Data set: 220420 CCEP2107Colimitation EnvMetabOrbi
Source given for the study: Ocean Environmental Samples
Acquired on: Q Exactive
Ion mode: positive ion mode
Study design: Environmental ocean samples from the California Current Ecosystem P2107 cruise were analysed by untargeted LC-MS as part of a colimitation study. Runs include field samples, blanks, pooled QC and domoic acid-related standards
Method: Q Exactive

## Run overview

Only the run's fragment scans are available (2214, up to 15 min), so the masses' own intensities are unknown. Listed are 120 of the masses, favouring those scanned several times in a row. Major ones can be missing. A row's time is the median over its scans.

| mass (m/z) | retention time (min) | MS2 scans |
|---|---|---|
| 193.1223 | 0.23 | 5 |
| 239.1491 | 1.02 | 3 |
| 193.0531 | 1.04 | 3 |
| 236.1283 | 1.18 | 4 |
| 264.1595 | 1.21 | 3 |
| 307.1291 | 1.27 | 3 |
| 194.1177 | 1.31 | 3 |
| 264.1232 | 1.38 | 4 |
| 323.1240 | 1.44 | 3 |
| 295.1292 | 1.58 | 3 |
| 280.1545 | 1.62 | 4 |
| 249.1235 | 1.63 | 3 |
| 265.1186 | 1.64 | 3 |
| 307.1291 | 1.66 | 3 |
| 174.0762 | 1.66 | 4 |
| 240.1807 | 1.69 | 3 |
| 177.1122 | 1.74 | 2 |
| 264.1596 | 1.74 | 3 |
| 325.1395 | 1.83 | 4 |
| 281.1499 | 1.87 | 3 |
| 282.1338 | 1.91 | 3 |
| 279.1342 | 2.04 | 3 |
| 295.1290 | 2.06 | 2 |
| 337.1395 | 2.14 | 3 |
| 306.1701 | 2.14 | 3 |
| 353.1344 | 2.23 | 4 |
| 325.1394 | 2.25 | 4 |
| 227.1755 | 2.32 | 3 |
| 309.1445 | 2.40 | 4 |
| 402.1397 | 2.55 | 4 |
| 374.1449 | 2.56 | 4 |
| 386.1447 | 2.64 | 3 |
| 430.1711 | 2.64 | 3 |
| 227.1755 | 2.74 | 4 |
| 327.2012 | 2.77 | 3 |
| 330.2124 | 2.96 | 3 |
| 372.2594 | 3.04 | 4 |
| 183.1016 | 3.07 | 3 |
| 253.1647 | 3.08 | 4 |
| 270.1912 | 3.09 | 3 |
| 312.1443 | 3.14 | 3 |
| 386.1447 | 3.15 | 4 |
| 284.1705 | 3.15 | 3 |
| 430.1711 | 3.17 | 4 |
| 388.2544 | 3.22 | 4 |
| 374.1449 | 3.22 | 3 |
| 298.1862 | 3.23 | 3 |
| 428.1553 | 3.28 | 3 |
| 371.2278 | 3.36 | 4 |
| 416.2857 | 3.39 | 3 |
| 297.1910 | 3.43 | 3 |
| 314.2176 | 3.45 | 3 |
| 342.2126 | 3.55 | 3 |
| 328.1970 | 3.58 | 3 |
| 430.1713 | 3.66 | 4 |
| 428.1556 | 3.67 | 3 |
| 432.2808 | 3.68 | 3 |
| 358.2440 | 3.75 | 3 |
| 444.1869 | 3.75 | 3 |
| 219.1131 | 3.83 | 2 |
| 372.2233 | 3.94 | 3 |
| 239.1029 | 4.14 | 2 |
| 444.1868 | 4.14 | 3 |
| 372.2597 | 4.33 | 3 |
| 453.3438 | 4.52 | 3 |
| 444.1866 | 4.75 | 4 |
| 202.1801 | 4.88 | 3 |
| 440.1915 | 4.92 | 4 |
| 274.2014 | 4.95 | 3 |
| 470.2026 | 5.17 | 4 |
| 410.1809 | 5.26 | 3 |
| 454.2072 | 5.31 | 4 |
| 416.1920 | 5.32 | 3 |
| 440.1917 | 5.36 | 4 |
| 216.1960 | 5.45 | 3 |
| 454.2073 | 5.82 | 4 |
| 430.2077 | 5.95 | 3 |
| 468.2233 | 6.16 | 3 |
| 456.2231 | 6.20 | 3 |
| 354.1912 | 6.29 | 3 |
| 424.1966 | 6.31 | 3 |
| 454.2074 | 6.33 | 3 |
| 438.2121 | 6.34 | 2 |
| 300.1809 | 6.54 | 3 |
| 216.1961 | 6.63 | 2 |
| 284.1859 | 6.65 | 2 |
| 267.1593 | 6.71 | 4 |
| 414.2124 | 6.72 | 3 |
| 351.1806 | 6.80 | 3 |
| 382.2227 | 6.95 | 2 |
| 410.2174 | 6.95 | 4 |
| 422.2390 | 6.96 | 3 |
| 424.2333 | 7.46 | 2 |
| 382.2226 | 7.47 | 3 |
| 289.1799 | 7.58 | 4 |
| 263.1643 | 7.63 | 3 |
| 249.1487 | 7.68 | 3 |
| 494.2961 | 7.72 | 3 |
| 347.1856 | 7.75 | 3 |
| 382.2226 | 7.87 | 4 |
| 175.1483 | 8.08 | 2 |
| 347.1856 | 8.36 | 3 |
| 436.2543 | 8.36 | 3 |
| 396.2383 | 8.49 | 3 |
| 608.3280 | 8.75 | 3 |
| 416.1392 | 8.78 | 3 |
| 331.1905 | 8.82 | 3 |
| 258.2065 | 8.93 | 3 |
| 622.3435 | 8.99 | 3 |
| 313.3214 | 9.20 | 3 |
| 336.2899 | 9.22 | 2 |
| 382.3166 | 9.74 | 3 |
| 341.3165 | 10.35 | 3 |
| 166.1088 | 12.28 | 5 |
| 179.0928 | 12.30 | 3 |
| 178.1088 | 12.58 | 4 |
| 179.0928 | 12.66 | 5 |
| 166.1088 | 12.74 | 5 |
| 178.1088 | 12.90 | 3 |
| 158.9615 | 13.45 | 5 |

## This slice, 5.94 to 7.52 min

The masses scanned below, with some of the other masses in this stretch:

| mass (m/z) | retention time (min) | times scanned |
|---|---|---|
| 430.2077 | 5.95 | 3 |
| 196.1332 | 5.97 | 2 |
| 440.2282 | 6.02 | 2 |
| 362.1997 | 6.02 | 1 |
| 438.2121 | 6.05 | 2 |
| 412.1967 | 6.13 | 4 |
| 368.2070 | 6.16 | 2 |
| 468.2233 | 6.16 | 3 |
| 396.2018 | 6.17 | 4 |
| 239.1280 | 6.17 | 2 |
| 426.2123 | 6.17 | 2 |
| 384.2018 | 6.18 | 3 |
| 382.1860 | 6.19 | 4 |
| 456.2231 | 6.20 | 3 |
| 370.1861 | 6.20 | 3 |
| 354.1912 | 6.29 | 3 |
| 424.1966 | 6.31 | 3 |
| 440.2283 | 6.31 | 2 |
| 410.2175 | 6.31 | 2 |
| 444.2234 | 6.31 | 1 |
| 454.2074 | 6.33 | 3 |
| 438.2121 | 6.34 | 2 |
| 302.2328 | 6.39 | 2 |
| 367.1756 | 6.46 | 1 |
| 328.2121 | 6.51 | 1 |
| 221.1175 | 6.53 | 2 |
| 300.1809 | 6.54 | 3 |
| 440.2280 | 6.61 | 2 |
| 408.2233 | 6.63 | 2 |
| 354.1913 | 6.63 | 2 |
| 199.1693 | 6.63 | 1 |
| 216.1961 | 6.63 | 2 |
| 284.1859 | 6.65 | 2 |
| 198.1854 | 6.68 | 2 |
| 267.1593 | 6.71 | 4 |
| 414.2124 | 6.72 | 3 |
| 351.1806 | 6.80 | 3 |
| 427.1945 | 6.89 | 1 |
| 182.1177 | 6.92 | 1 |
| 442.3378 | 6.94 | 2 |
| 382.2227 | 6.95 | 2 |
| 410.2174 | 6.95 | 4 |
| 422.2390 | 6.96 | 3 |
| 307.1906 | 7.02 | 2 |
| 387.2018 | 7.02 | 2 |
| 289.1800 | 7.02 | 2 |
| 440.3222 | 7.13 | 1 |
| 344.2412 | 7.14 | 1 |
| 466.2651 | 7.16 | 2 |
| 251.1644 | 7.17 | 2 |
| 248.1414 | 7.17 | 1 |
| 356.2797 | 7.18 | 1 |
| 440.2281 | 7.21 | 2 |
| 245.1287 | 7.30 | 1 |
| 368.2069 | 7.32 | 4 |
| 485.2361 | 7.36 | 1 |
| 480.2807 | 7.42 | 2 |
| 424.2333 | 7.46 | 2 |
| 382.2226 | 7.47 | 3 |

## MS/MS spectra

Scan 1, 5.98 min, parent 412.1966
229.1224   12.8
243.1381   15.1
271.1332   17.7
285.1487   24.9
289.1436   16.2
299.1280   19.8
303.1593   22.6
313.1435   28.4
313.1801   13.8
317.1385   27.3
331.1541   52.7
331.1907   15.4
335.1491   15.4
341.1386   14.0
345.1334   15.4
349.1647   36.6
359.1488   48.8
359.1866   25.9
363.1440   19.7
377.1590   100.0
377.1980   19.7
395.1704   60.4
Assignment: C20H30NO8+; most likely C20H26O8 as [M+NH4]+. No structure assigned. Estimated probability 0.99.
Peaks:
  m/z 229.1224 C15H17O2+
  m/z 243.1381 C16H19O2+
  m/z 271.1332 C17H19O3+
  m/z 285.1487 C18H21O3+
  m/z 289.1436 C17H21O4+
  m/z 299.1280 C18H19O4+
  m/z 303.1593 C18H23O4+
  m/z 313.1435 C19H21O4+
  m/z 317.1385 C18H21O5+
  m/z 331.1541 C19H23O5+
  m/z 335.1491 C18H23O6+ loss of C2H7NO2
  m/z 341.1386 C20H21O5+
  m/z 345.1334 C19H21O6+
  m/z 349.1647 C19H25O6+ loss of CH5NO2
  m/z 359.1488 C20H23O6+ loss of 2 H2O + NH3
  m/z 363.1440 C19H23O7+
  m/z 377.1590 C20H25O7+ loss of H2O + NH3
  m/z 395.1704 C20H27O8+ loss of NH3

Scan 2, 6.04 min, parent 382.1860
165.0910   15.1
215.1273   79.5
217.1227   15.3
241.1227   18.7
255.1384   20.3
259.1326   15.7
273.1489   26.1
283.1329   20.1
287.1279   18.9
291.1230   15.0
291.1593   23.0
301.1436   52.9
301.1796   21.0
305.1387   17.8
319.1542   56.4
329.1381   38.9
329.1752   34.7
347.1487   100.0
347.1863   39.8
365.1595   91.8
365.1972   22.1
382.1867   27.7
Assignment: C19H28NO7+; most likely C19H24O7 as [M+NH4]+. No structure assigned. Estimated probability 0.99.
Peaks:
  m/z 165.0910 C10H13O2+
  m/z 215.1273 C11H19O4+
  m/z 217.1227 C14H17O2+
  m/z 241.1227 C16H17O2+
  m/z 255.1384 C17H19O2+
  m/z 259.1326 C16H19O3+
  m/z 273.1489 C17H21O3+
  m/z 283.1329 C18H19O3+
  m/z 287.1279 C17H19O4+
  m/z 291.1230 C16H19O5+ loss of C3H9NO2
  m/z 291.1593 C17H23O4+ loss of C2H5NO3
  m/z 301.1436 C18H21O4+
  m/z 305.1387 C17H21O5+ loss of C2H7NO2
  m/z 319.1542 C18H23O5+ loss of CH5NO2
  m/z 329.1381 C19H21O5+ loss of 2 H2O + NH3
  m/z 347.1487 C19H23O6+ loss of H2O + NH3
  m/z 365.1595 C19H25O7+ loss of NH3
  m/z 382.1867 precursor

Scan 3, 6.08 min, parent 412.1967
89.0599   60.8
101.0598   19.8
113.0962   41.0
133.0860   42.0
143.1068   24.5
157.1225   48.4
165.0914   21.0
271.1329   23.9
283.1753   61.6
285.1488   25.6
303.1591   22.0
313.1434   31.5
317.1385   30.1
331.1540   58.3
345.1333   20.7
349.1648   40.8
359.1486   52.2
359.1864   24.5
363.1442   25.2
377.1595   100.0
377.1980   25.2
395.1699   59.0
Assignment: C20H30NO8+; most likely C20H26O8 as [M+NH4]+. No structure assigned. Estimated probability 0.98.
Peaks:
  m/z 89.0599 C4H9O2+
  m/z 101.0598 C5H9O2+
  m/z 113.0962 C7H13O+
  m/z 133.0860 C6H13O3+
  m/z 143.1068 C8H15O2+
  m/z 157.1225 C9H17O2+
  m/z 165.0914 C10H13O2+
  m/z 271.1329 C17H19O3+
  m/z 285.1488 C18H21O3+
  m/z 303.1591 C18H23O4+
  m/z 313.1434 C19H21O4+
  m/z 317.1385 C18H21O5+
  m/z 331.1540 C19H23O5+
  m/z 345.1333 C19H21O6+
  m/z 349.1648 C19H25O6+ loss of CH5NO2
  m/z 359.1486 C20H23O6+ loss of 2 H2O + NH3
  m/z 363.1442 C19H23O7+
  m/z 377.1595 C20H25O7+ loss of H2O + NH3
  m/z 395.1699 C20H27O8+ loss of NH3

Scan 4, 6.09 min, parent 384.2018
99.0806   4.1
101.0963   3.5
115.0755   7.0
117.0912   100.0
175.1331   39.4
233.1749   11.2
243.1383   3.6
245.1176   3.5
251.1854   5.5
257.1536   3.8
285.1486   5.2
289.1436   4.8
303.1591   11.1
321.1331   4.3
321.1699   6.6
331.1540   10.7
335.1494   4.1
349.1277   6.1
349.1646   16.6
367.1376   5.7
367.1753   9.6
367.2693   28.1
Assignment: C19H30NO7+; most likely C19H26O7 as [M+NH4]+. No structure assigned. Estimated probability 0.99.
Peaks:
  m/z 99.0806 C6H11O+
  m/z 115.0755 C6H11O2+
  m/z 117.0912 C6H13O2+
  m/z 175.1331 C9H19O3+
  m/z 233.1749 C12H25O4+
  m/z 285.1486 C18H21O3+
  m/z 289.1436 C17H21O4+
  m/z 303.1591 C18H23O4+
  m/z 321.1331 C17H21O6+
  m/z 321.1699 C18H25O5+ loss of CH5NO2
  m/z 331.1540 C19H23O5+ loss of 2 H2O + NH3
  m/z 335.1494 C18H23O6+
  m/z 349.1646 C19H25O6+ loss of H2O + NH3
  m/z 367.1753 C19H27O7+ loss of NH3

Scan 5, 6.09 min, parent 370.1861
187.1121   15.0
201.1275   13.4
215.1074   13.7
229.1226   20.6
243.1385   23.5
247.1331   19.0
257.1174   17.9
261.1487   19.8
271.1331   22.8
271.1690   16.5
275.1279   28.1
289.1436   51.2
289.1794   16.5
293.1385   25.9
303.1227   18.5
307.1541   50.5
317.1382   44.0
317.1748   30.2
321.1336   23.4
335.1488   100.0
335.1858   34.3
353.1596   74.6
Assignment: C18H28NO7+; most likely C18H24O7 as [M+NH4]+. No structure assigned. Estimated probability 0.99.
Peaks:
  m/z 187.1121 C13H15O+
  m/z 201.1275 C14H17O+
  m/z 229.1226 C15H17O2+
  m/z 243.1385 C16H19O2+
  m/z 247.1331 C15H19O3+
  m/z 257.1174 C16H17O3+
  m/z 261.1487 C16H21O3+
  m/z 271.1331 C17H19O3+
  m/z 275.1279 C16H19O4+
  m/z 289.1436 C17H21O4+
  m/z 293.1385 C16H21O5+ loss of C2H7NO2
  m/z 303.1227 C17H19O5+
  m/z 307.1541 C17H23O5+ loss of CH5NO2
  m/z 317.1382 C18H21O5+ loss of 2 H2O + NH3
  m/z 321.1336 C17H21O6+
  m/z 335.1488 C18H23O6+ loss of H2O + NH3
  m/z 353.1596 C18H25O7+ loss of NH3

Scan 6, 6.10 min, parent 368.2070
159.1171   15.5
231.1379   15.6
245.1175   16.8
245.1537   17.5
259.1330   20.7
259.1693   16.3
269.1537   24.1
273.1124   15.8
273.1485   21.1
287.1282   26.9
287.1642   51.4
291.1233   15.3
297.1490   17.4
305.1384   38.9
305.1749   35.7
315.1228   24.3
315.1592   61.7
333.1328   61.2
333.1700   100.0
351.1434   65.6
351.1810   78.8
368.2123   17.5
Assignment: C19H30NO6+; most likely C19H26O6 as [M+NH4]+. No structure assigned. Estimated probability 0.99.
Peaks:
  m/z 159.1171 C12H15+
  m/z 231.1379 C15H19O2+
  m/z 245.1537 C16H21O2+
  m/z 259.1330 C16H19O3+
  m/z 259.1693 C17H23O2+
  m/z 269.1537 C18H21O2+
  m/z 273.1124 C16H17O4+
  m/z 273.1485 C17H21O3+
  m/z 287.1282 C17H19O4+
  m/z 287.1642 C18H23O3+
  m/z 291.1233 C16H19O5+
  m/z 297.1490 C19H21O3+
  m/z 305.1384 C17H21O5+
  m/z 305.1749 C18H25O4+ loss of CH5NO2
  m/z 315.1592 C19H23O4+ loss of 2 H2O + NH3
  m/z 333.1700 C19H25O5+ loss of H2O + NH3
  m/z 351.1810 C19H27O6+ loss of NH3

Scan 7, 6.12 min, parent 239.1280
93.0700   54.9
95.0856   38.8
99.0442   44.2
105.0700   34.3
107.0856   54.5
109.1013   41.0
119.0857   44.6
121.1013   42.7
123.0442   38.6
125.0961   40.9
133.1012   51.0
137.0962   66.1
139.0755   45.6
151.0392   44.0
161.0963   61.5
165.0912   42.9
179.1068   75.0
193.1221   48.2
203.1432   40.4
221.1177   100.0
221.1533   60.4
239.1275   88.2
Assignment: C13H19O4+; most likely C13H18O4 as [M+H]+. No structure assigned. Estimated probability 0.92.
Peaks:
  m/z 93.0700 C7H9+
  m/z 95.0856 C7H11+
  m/z 99.0442 C5H7O2+
  m/z 105.0700 C8H9+
  m/z 107.0856 C8H11+
  m/z 109.1013 C8H13+
  m/z 119.0857 C9H11+
  m/z 121.1013 C9H13+
  m/z 123.0442 C7H7O2+
  m/z 125.0961 C8H13O+
  m/z 133.1012 C10H13+
  m/z 137.0962 C9H13O+
  m/z 139.0755 C8H11O2+
  m/z 151.0392 C8H7O3+ loss of C5H12O
  m/z 161.0963 C11H13O+ loss of C2H6O3
  m/z 165.0912 C10H13O2+ loss of C3H6O2
  m/z 179.1068 C11H15O2+ loss of C2H4O2
  m/z 193.1221 C12H17O2+ loss of CH2O2
  m/z 221.1177 C13H17O3+ loss of H2O
  m/z 239.1275 precursor

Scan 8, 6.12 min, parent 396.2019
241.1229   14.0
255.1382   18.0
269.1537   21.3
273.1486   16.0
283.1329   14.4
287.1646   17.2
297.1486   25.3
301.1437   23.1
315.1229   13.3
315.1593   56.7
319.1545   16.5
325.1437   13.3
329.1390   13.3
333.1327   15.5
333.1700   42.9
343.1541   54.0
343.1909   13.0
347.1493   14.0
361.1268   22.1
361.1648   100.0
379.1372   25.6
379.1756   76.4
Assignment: C20H30NO7+; most likely C20H26O7 as [M+NH4]+. No structure assigned. Estimated probability 0.99.
Peaks:
  m/z 255.1382 C17H19O2+
  m/z 269.1537 C18H21O2+
  m/z 273.1486 C17H21O3+
  m/z 283.1329 C18H19O3+
  m/z 287.1646 C18H23O3+
  m/z 297.1486 C19H21O3+
  m/z 301.1437 C18H21O4+
  m/z 315.1229 C18H19O5+
  m/z 315.1593 C19H23O4+
  m/z 319.1545 C18H23O5+ loss of C2H7NO2
  m/z 325.1437 C20H21O4+
  m/z 329.1390 C19H21O5+
  m/z 333.1327 C18H21O6+
  m/z 333.1700 C19H25O5+ loss of CH5NO2
  m/z 343.1541 C20H23O5+ loss of 2 H2O + NH3
  m/z 347.1493 C19H23O6+
  m/z 361.1648 C20H25O6+ loss of H2O + NH3
  m/z 379.1756 C20H27O7+ loss of NH3

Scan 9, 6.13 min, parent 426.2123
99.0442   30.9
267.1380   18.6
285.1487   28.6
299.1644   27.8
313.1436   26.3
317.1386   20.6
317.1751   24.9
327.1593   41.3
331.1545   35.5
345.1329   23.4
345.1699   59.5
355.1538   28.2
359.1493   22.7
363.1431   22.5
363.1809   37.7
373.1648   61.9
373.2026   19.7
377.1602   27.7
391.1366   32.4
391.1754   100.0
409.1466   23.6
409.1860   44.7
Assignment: C21H32NO8+; most likely C21H28O8 as [M+NH4]+. No structure assigned. Estimated probability 0.96.
Peaks:
  m/z 99.0442 C5H7O2+
  m/z 267.1380 C18H19O2+
  m/z 285.1487 C18H21O3+
  m/z 299.1644 C19H23O3+
  m/z 313.1436 C19H21O4+
  m/z 317.1386 C18H21O5+
  m/z 317.1751 C19H25O4+
  m/z 327.1593 C20H23O4+
  m/z 331.1545 C19H23O5+
  m/z 345.1329 C19H21O6+
  m/z 345.1699 C20H25O5+
  m/z 355.1538 C21H23O5+
  m/z 359.1493 C20H23O6+
  m/z 363.1809 C20H27O6+ loss of CH5NO2
  m/z 373.1648 C21H25O6+ loss of 2 H2O + NH3
  m/z 377.1602 C20H25O7+
  m/z 391.1754 C21H27O7+ loss of H2O + NH3
  m/z 409.1860 C21H29O8+ loss of NH3

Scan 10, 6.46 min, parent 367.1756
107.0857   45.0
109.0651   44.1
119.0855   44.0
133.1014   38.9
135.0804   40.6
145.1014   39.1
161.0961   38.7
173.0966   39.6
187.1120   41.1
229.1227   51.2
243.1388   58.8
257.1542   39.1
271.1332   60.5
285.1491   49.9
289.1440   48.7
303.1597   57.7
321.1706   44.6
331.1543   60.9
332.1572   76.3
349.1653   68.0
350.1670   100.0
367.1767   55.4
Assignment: C19H27O7+; most likely C19H26O7 as [M+H]+. No structure assigned. Estimated probability 0.96.
Peaks:
  m/z 107.0857 C8H11+
  m/z 109.0651 C7H9O+
  m/z 119.0855 C9H11+
  m/z 133.1014 C10H13+
  m/z 135.0804 C9H11O+
  m/z 145.1014 C11H13+
  m/z 161.0961 C11H13O+
  m/z 173.0966 C12H13O+
  m/z 187.1120 C13H15O+
  m/z 229.1227 C15H17O2+
  m/z 243.1388 C16H19O2+
  m/z 257.1542 C17H21O2+
  m/z 271.1332 C17H19O3+
  m/z 285.1491 C18H21O3+
  m/z 289.1440 C17H21O4+ loss of C2H6O3
  m/z 303.1597 C18H23O4+ loss of CH2O2 + H2O
  m/z 321.1706 C18H25O5+ loss of CH2O2
  m/z 331.1543 C19H23O5+ loss of 2 H2O
  m/z 349.1653 C19H25O6+ loss of H2O
  m/z 367.1767 precursor

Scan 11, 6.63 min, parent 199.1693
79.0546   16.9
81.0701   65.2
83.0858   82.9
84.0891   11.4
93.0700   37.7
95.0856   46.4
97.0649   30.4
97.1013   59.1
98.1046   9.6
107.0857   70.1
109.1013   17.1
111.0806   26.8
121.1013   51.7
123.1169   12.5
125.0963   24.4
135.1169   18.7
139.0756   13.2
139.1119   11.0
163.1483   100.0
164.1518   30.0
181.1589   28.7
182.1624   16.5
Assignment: Tentatively 5-Dodecanolide, CCCCCCCC1CCCC(=O)O1 (C12H22O2, [M+H]+). Estimated probability 0.69. Class: Lactones.
Candidates for C12H22O2 [M+H]+, with the chance of each:
  5-Dodecanolide, CCCCCCCC1CCCC(=O)O1: 69%
  gamma-Dodecalactone, CCCCCCCCC1CCC(=O)O1: 5%
  7-Hexyloxepan-2-one, CCCCCCC1CCCCC(=O)O1: 5%
  other: 21%
Peaks:
  m/z 79.0546 C6H7+
  m/z 81.0701 C6H9+
  m/z 83.0858 C6H11+
  m/z 93.0700 C7H9+
  m/z 95.0856 C7H11+
  m/z 97.0649 C6H9O+
  m/z 97.1013 C7H13+
  m/z 107.0857 C8H11+
  m/z 109.1013 C8H13+ loss of C4H10O2
  m/z 111.0806 C7H11O+ loss of C5H12O
  m/z 121.1013 C9H13+
  m/z 123.1169 C9H15+ loss of C3H8O2
  m/z 125.0963 C8H13O+ loss of C4H10O
  m/z 135.1169 C10H15+
  m/z 139.1119 C9H15O+ loss of C3H8O
  m/z 163.1483 C12H19+ loss of 2 H2O
  m/z 181.1589 C12H21O+ loss of H2O

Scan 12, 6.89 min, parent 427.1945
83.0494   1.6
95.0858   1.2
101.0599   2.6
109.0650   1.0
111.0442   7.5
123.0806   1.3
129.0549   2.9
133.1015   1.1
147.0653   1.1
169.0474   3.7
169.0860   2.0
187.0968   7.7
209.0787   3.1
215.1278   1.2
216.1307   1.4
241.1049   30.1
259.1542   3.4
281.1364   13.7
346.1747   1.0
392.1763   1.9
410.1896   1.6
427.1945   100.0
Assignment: C19H32NaO9+; most likely C19H32O9 as [M+Na]+. No structure assigned. This ion alone may not settle the call. Estimated probability 0.89.
Peaks:
  m/z 83.0494 C5H7O+
  m/z 101.0599 C5H9O2+
  m/z 111.0442 C6H7O2+
  m/z 123.0806 C8H11O+
  m/z 129.0549 C6H9O3+
  m/z 169.0474 C6H10NaO4+
  m/z 169.0860 C9H13O3+
  m/z 187.0968 C9H15O4+
  m/z 209.0787 C9H14NaO4+
  m/z 215.1278 C11H19O4+
  m/z 241.1049 C10H18NaO5+
  m/z 259.1542 C13H23O5+
  m/z 281.1364 C13H22NaO5+
  m/z 427.1945 precursor

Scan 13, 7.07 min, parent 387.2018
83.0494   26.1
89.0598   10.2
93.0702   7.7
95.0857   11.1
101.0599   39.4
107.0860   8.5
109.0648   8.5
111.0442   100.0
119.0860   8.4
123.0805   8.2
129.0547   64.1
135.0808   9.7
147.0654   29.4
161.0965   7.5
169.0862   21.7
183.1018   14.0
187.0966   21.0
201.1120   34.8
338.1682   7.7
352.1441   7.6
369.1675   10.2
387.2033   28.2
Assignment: C19H31O8+; most likely C19H30O8 as [M+H]+. No structure assigned. Estimated probability 0.86.
Peaks:
  m/z 83.0494 C5H7O+
  m/z 89.0598 C4H9O2+
  m/z 93.0702 C7H9+
  m/z 95.0857 C7H11+
  m/z 101.0599 C5H9O2+
  m/z 107.0860 C8H11+
  m/z 109.0648 C7H9O+
  m/z 111.0442 C6H7O2+
  m/z 119.0860 C9H11+
  m/z 123.0805 C8H11O+
  m/z 129.0547 C6H9O3+
  m/z 135.0808 C9H11O+
  m/z 147.0654 C6H11O4+
  m/z 161.0965 C11H13O+
  m/z 169.0862 C9H13O3+
  m/z 183.1018 C10H15O3+
  m/z 187.0966 C9H15O4+
  m/z 201.1120 C10H17O4+
  m/z 387.2033 precursor

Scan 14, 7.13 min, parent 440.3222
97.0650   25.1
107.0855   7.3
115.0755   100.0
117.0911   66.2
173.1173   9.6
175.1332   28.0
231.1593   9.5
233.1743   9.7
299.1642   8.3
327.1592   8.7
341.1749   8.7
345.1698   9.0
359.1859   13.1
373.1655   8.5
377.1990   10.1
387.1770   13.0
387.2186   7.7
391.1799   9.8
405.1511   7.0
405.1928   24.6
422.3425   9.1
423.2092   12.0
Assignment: C21H46NO8+; most likely C21H42O8 as [M+NH4]+. No structure assigned. Estimated probability 0.90. Class: Organooxygen compounds. A better scan would help confirm this.
Peaks:
  m/z 97.0650 C6H9O+
  m/z 107.0855 C8H11+
  m/z 115.0755 C6H11O2+
  m/z 117.0911 C6H13O2+
  m/z 173.1173 C9H17O3+
  m/z 175.1332 C9H19O3+
  m/z 231.1593 C12H23O4+
  m/z 233.1743 C12H25O4+

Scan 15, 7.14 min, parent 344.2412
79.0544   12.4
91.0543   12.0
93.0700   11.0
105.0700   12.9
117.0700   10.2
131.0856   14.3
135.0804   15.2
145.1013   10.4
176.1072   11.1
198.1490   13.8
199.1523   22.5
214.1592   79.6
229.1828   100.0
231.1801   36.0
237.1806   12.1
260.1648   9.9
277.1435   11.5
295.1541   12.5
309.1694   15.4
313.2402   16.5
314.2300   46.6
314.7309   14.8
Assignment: Mass differences fit CH2O to 314.2300. Fragments with one fitting formula: 145.1013 C11H13+, 135.0804 C9H11O+, 131.0856 C10H11+, 117.0700 C9H9+, 105.0700 C8H9+, 93.0700 C7H9+, 91.0543 C7H7+, 79.0544 C6H7+.

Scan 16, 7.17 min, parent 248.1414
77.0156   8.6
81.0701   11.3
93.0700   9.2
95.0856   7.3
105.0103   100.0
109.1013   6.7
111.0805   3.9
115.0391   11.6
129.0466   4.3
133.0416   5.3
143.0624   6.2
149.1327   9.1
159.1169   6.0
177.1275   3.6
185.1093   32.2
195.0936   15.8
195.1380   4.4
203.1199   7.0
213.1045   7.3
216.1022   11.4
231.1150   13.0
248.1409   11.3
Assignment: Best ion formula, uncertain: C12H23ClNO2+. Estimated probability 0.75.
Peaks:
  m/z 77.0156 C3H6Cl+
  m/z 81.0701 C6H9+
  m/z 93.0700 C7H9+
  m/z 95.0856 C7H11+
  m/z 105.0103 C4H6ClO+
  m/z 109.1013 C8H13+
  m/z 129.0466 C7H10Cl+
  m/z 133.0416 C6H10ClO+
  m/z 143.0624 C8H12Cl+
  m/z 149.1327 C11H17+
  m/z 185.1093 C11H18Cl+ loss of CH5NO2
  m/z 195.0936 C12H16Cl+ loss of 2 H2O + NH3
  m/z 203.1199 C11H20ClO+ loss of CH3NO
  m/z 213.1045 C12H18ClO+ loss of H2O + NH3
  m/z 231.1150 C12H20ClO2+ loss of NH3
  m/z 248.1409 precursor

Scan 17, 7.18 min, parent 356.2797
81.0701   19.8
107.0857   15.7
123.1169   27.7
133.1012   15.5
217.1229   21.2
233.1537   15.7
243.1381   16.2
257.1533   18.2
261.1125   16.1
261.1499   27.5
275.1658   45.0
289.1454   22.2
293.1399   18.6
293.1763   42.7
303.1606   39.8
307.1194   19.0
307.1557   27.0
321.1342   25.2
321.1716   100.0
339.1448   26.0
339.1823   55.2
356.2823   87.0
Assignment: Fragments with one fitting formula: 133.1012 C10H13+, 123.1169 C9H15+, 107.0857 C8H11+, 81.0701 C6H9+.

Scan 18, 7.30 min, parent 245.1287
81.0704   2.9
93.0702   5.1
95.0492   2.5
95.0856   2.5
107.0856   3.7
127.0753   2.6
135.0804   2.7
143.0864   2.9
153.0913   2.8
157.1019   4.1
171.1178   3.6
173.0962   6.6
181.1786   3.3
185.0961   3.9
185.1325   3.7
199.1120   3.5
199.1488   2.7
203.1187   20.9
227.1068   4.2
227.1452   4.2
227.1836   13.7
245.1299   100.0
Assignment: Best ion formula, uncertain: C14H17N2O2+. Estimated probability 0.75.
Peaks:
  m/z 81.0704 C6H9+
  m/z 93.0702 C7H9+
  m/z 95.0492 C6H7O+
  m/z 95.0856 C7H11+
  m/z 107.0856 C8H11+
  m/z 127.0753 C7H11O2+
  m/z 135.0804 C9H11O+
  m/z 143.0864 C11H11+
  m/z 153.0913 C9H13O2+ loss of C5H4N2
  m/z 157.1019 C12H13+ loss of C2H4N2O2
  m/z 171.1178 C13H15+ loss of CH2N2O2
  m/z 173.0962 C12H13O+ loss of C2H4N2O
  m/z 185.0961 C13H13O+ loss of CH4N2O
  m/z 203.1187 C12H15N2O+ loss of C2H2O
  m/z 245.1299 precursor

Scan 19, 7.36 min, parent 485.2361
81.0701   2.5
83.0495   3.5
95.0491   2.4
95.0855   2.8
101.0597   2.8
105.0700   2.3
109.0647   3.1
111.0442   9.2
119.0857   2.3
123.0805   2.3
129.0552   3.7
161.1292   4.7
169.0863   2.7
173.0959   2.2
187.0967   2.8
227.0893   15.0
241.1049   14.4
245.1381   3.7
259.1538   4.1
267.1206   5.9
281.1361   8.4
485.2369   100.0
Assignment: C22H38NaO10+; most likely C22H38O10 as [M+Na]+. No structure assigned. Estimated probability 0.83.
Peaks:
  m/z 81.0701 C6H9+
  m/z 83.0495 C5H7O+
  m/z 95.0491 C6H7O+
  m/z 95.0855 C7H11+
  m/z 101.0597 C5H9O2+
  m/z 105.0700 C8H9+
  m/z 109.0647 C7H9O+
  m/z 111.0442 C6H7O2+
  m/z 119.0857 C9H11+
  m/z 123.0805 C8H11O+
  m/z 129.0552 C6H9O3+
  m/z 169.0863 C9H13O3+
  m/z 173.0959 C12H13O+
  m/z 187.0967 C9H15O4+
  m/z 227.0893 C9H16NaO5+
  m/z 241.1049 C10H18NaO5+
  m/z 245.1381 C12H21O5+
  m/z 259.1538 C13H23O5+
  m/z 267.1206 C12H20NaO5+
  m/z 281.1361 C13H22NaO5+
  m/z 485.2369 precursor

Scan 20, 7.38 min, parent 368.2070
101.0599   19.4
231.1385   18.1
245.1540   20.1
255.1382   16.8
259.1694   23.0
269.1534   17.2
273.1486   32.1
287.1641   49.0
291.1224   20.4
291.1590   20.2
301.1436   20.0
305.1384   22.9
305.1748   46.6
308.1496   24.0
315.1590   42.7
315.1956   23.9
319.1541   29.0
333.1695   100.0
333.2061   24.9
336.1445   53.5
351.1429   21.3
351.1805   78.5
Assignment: Composition C19H30NO6+; not identified further. Estimated probability 0.99.
Peaks:
  m/z 101.0599 C5H9O2+
  m/z 231.1385 C15H19O2+
  m/z 245.1540 C16H21O2+
  m/z 255.1382 C17H19O2+
  m/z 259.1694 C17H23O2+
  m/z 269.1534 C18H21O2+
  m/z 273.1486 C17H21O3+
  m/z 287.1641 C18H23O3+
  m/z 291.1224 C16H19O5+
  m/z 291.1590 C17H23O4+ loss of C2H7NO2
  m/z 301.1436 C18H21O4+
  m/z 305.1384 C17H21O5+
  m/z 305.1748 C18H25O4+ loss of CH5NO2
  m/z 308.1496 C16H22NO5+ loss of C3H8O
  m/z 315.1590 C19H23O4+ loss of 2 H2O + NH3
  m/z 319.1541 C18H23O5+
  m/z 333.1695 C19H25O5+ loss of H2O + NH3
  m/z 351.1805 C19H27O6+ loss of NH3

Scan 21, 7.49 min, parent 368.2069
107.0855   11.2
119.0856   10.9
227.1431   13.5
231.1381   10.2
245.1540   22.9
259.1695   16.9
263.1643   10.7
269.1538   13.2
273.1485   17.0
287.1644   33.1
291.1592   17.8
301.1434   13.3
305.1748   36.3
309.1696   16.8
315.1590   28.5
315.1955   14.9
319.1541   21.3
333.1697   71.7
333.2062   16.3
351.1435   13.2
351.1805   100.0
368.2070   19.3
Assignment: C19H30NO6+; most likely C19H26O6 as [M+NH4]+. No structure assigned. Estimated probability 0.95.
Peaks:
  m/z 107.0855 C8H11+
  m/z 119.0856 C9H11+
  m/z 227.1431 C16H19O+
  m/z 231.1381 C15H19O2+
  m/z 245.1540 C16H21O2+
  m/z 259.1695 C17H23O2+
  m/z 263.1643 C16H23O3+
  m/z 269.1538 C18H21O2+
  m/z 273.1485 C17H21O3+
  m/z 287.1644 C18H23O3+
  m/z 291.1592 C17H23O4+ loss of C2H7NO2
  m/z 301.1434 C18H21O4+
  m/z 305.1748 C18H25O4+ loss of CH5NO2
  m/z 309.1696 C17H25O5+ loss of C2H5NO
  m/z 315.1590 C19H23O4+ loss of 2 H2O + NH3
  m/z 319.1541 C18H23O5+
  m/z 333.1697 C19H25O5+ loss of H2O + NH3
  m/z 351.1805 C19H27O6+ loss of NH3
  m/z 368.2070 precursor

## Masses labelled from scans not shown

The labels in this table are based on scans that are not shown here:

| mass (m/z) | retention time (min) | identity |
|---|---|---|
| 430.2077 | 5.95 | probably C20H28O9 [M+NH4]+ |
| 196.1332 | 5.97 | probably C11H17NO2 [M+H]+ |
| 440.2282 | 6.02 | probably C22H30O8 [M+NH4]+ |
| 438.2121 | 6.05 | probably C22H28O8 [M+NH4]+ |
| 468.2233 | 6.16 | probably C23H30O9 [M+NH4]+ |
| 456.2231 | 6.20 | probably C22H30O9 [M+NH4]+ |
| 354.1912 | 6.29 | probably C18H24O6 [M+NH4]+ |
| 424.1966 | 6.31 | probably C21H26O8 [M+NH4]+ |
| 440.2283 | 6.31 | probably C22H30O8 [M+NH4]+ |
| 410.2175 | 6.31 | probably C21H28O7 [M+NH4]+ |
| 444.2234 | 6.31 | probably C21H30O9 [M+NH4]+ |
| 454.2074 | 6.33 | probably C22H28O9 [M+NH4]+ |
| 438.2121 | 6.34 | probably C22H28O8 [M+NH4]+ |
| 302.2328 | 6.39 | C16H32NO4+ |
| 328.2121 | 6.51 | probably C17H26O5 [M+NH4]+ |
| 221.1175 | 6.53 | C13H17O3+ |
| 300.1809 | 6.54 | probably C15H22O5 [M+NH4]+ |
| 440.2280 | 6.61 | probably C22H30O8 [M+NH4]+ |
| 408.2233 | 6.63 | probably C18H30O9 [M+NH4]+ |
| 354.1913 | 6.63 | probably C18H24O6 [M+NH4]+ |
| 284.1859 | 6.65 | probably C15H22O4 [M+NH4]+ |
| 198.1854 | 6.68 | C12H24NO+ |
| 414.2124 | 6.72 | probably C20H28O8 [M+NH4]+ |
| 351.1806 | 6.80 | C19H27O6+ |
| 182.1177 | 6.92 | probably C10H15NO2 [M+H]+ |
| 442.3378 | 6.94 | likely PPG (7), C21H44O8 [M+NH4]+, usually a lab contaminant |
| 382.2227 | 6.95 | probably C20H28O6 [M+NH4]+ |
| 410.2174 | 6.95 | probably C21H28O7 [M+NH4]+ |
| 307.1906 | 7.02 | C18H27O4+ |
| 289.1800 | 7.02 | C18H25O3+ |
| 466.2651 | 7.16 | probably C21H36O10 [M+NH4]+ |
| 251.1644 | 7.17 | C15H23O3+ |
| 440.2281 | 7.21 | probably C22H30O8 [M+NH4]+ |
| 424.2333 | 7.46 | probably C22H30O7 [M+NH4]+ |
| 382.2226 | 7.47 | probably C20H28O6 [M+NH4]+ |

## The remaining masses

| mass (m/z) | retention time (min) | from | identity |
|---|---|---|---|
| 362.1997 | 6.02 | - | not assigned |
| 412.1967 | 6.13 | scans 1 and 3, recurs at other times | probably C20H26O8 [M+NH4]+ (perhaps background, or a peak's tail) |
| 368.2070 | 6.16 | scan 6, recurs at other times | probably C19H26O6 [M+NH4]+ (perhaps background, or a peak's tail) |
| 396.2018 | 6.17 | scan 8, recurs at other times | probably C20H26O7 [M+NH4]+ (perhaps background, or a peak's tail) |
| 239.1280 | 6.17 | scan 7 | probably C13H18O4 [M+H]+ |
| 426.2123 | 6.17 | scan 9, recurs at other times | probably C21H28O8 [M+NH4]+ (perhaps background, or a peak's tail) |
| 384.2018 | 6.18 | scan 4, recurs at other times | probably C19H26O7 [M+NH4]+ (perhaps background, or a peak's tail) |
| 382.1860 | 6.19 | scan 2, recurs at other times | probably C19H24O7 [M+NH4]+ (perhaps background, or a peak's tail) |
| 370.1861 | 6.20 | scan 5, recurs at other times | probably C18H24O7 [M+NH4]+ (perhaps background, or a peak's tail) |
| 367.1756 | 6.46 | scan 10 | probably C19H26O7 [M+H]+ |
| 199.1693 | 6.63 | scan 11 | tentatively 5-Dodecanolide, C12H22O2 [M+H]+ |
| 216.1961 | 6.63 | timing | probably [M+NH4]+ of the molecule that gives 199.1693 (tentatively 5-Dodecanolide) |
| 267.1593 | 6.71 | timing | probably [M+H]+ of the molecule that gives 284.1859 (C15H22O4) |
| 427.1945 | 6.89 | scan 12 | probably C19H32O9 [M+Na]+ |
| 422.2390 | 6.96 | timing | probably [M+NH4]+ of the molecule that gives 427.1945 (C19H32O9) |
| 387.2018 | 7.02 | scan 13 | probably C19H30O8 [M+H]+ |
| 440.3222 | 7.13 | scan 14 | probably C21H42O8 [M+NH4]+ |
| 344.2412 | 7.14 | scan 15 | not assigned |
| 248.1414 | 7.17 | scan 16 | tentatively C12H23ClNO2+ |
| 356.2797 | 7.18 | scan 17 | not assigned |
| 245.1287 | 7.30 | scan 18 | tentatively C14H17N2O2+ |
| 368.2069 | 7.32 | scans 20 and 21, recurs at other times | probably C19H26O6 [M+NH4]+ (perhaps background, or a peak's tail) |
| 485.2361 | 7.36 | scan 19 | probably C22H38O10 [M+Na]+ |
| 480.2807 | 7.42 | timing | probably [M+NH4]+ of the molecule that gives 485.2361 (C22H38O10) |

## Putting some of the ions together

- At 6.63 min, 2 masses probably come from one molecule, tentatively 5-Dodecanolide (C12H22O2): 199.1693 [M+H]+ and 216.1961 [M+NH4]+.
- At 6.65 min, 2 masses probably come from one molecule, C15H22O4: 284.1859 [M+NH4]+ and 267.1593 [M+H]+.
- At 6.89 min, 2 masses probably come from one molecule, C19H32O9: 427.1945 [M+Na]+ and 422.2390 [M+NH4]+.
- At 7.36 min, 2 masses probably come from one molecule, C22H38O10: 485.2361 [M+Na]+ and 480.2807 [M+NH4]+.